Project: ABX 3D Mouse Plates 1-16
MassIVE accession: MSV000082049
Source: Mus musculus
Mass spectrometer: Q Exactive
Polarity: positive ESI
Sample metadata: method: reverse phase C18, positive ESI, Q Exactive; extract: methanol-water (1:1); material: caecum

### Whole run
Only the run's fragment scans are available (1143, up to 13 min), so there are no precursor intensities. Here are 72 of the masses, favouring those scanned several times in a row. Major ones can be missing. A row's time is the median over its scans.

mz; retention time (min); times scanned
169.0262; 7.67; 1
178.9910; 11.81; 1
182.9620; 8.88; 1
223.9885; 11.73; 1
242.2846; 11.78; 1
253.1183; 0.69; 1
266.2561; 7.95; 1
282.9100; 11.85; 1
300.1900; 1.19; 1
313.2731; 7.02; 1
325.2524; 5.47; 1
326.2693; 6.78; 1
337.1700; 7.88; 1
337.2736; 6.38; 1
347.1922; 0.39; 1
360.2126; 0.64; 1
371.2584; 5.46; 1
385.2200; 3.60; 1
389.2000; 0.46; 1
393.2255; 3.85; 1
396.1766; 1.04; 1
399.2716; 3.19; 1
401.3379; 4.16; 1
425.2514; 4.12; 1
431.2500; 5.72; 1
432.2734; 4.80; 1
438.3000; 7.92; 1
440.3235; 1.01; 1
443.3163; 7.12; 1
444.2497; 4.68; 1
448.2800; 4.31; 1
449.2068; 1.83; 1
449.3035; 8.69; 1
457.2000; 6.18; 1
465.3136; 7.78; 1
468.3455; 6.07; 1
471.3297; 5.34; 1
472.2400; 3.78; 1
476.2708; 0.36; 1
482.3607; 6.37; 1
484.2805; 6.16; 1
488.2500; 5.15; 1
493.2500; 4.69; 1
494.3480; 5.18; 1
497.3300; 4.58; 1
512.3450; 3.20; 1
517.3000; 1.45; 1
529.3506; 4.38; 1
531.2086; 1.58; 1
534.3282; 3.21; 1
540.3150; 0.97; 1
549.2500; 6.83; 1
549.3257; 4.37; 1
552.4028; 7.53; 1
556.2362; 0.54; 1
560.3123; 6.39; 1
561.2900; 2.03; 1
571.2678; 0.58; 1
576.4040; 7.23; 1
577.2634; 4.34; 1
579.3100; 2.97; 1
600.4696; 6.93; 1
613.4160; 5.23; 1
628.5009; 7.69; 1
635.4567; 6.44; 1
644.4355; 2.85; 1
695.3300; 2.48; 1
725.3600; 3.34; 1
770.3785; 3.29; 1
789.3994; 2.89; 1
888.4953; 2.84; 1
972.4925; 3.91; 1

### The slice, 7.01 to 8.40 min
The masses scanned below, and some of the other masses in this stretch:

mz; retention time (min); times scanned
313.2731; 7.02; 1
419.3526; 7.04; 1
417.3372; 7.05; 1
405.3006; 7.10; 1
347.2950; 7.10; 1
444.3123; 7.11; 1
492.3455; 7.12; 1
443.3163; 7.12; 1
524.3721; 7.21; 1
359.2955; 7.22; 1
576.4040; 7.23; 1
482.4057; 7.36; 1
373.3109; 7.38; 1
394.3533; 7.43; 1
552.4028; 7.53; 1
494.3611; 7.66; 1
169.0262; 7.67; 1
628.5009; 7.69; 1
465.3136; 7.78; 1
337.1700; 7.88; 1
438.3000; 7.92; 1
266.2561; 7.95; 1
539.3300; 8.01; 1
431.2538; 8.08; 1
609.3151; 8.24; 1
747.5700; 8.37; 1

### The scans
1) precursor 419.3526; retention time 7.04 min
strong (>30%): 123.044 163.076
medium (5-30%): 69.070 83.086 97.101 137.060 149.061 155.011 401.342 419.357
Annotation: Ion formula C27H47O3+; adduct and structure open.
Chance of each structure for C27H46O3 [M+H]+:
- 1-(3,5-dihydroxyphenyl)henicosan-2-one, CCCCCCCCCCCCCCCCCCCC(=O)Cc1cc(O)cc(O)c1, p=0.05
- 2-(21-hydroxyhenicos-1-enyl)benzene-1,3-diol, OCCCCCCCCCCCCCCCCCCCC=Cc1c(O)cccc1O, p=0.03
- OCCCCCCC=CCCCCCCCCCCCCCc1cc(O)cc(O)c1 (in silico), p=0.03
- something else, p=0.89
Assigned peaks:
- 69.070 C5H9+
- 83.086 C6H11+
- 97.101 C7H13+
- 123.044 C7H7O2+
- 137.060 C8H9O2+
- 149.061 C9H9O2+
- 163.076 C10H11O2+
- 401.342 C27H45O2+ (H2O lost)
- 419.357 C27H47O3+ precursor

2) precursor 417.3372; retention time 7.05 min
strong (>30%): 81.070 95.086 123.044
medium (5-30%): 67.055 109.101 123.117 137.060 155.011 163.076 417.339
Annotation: Best ion formula, uncertain: C27H45O3+.
Assigned peaks:
- 67.055 C5H7+
- 81.070 C6H9+
- 95.086 C7H11+
- 109.101 C8H13+
- 123.044 C7H7O2+
- 123.117 C9H15+
- 137.060 C8H9O2+
- 163.076 C10H11O2+
- 417.339 C27H45O3+ precursor

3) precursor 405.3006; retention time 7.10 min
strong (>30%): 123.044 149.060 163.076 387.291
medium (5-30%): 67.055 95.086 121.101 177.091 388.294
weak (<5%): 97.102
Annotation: Ion formula C25H41O4+; adduct and structure open. Class: Fatty Acyls.
Assigned peaks:
- 67.055 C5H7+
- 95.086 C7H11+
- 97.102 C7H13+
- 121.101 C9H13+
- 123.044 C7H7O2+
- 149.060 C9H9O2+
- 163.076 C10H11O2+
- 177.091 C11H13O2+
- 387.291 C25H39O3+ (H2O lost)

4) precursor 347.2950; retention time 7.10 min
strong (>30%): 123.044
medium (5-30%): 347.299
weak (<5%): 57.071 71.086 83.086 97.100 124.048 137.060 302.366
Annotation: Best ion formula, uncertain: C23H39O2+.
Assigned peaks:
- 123.044 C7H7O2+
- 347.299 C23H39O2+ precursor

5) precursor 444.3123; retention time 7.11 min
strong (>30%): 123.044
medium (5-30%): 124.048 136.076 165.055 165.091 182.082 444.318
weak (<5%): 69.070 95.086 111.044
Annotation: C27H42NO4+; most likely C27H41NO4 as [M+H]+. No structure assigned. Class: Carboxylic acids and derivatives.
Assigned peaks:
- 69.070 C5H9+
- 95.086 C7H11+
- 111.044 C6H7O2+
- 123.044 C7H7O2+
- 136.076 C8H10NO+
- 165.055 C9H9O3+
- 165.091 C10H13O2+
- 182.082 C9H12NO3+

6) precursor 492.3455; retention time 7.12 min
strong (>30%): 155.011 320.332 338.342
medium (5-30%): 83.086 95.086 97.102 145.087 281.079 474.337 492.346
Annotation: [M+H]+ of LPE O-20:2, C25H50NO6P.
Assigned peaks:
- 83.086 C6H11+
- 95.086 C7H11+
- 97.102 C7H13+
- 145.087 C7H13O3+
- 155.011 C3H8O5P+
- 320.332 C22H42N+
- 338.342 C22H44NO+
- 474.337 C25H49NO5P+ (H2O lost)
- 492.346 C25H51NO6P+ precursor

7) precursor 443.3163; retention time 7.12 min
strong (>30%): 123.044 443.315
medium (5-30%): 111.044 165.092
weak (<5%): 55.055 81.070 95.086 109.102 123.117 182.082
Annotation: Ion formula C28H43O4+; adduct and structure open.
Assigned peaks:
- 111.044 C6H7O2+
- 123.044 C7H7O2+
- 165.092 C10H13O2+
- 443.315 C28H43O4+ precursor

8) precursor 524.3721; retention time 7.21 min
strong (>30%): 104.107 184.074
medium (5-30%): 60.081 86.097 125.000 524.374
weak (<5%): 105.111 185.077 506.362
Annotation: Fragments are those of a lysophosphatidylcholine. Mass fits LPC 18:0, C26H54NO7P, as [M+H]+. Branching and the place of the chain on the backbone are not determined.
Assigned peaks:
- 60.081 C3H10N+
- 86.097 C5H12N+
- 104.107 C5H14NO+
- 125.000 C2H6O4P+
- 184.074 C5H15NO4P+
- 524.374 C26H55NO7P+ precursor

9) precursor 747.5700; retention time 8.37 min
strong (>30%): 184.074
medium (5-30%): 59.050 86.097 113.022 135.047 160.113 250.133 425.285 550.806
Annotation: Fragments with one fitting formula: 160.113 C11H14N+, 86.097 C5H12N+, 59.050 C3H7O+. Formula: undetermined. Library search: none.

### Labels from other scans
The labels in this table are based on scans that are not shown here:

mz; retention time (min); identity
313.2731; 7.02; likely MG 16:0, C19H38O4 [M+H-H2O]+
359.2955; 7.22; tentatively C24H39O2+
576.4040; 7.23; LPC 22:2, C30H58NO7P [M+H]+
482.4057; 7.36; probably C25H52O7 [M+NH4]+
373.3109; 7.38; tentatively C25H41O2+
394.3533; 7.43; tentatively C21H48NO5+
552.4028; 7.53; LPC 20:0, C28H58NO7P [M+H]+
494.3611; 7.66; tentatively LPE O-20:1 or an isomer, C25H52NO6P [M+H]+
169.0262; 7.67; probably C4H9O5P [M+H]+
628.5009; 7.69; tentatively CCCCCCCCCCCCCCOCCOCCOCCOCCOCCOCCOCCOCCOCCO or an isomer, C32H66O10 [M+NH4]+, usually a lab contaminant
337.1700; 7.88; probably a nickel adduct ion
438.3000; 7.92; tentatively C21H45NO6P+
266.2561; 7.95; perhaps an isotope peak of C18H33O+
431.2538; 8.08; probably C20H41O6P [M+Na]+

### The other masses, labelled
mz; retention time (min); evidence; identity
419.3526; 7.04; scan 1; C27H47O3+
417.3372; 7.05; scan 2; tentatively C27H45O3+
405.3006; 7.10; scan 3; C25H41O4+
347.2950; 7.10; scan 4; tentatively C23H39O2+
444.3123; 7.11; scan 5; probably C27H41NO4 [M+H]+
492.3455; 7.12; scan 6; LPE O-20:2, C25H50NO6P [M+H]+
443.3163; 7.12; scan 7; C28H43O4+
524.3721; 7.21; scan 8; LPC 18:0, C26H54NO7P [M+H]+
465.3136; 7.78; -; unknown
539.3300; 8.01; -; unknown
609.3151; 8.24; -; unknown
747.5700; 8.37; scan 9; unknown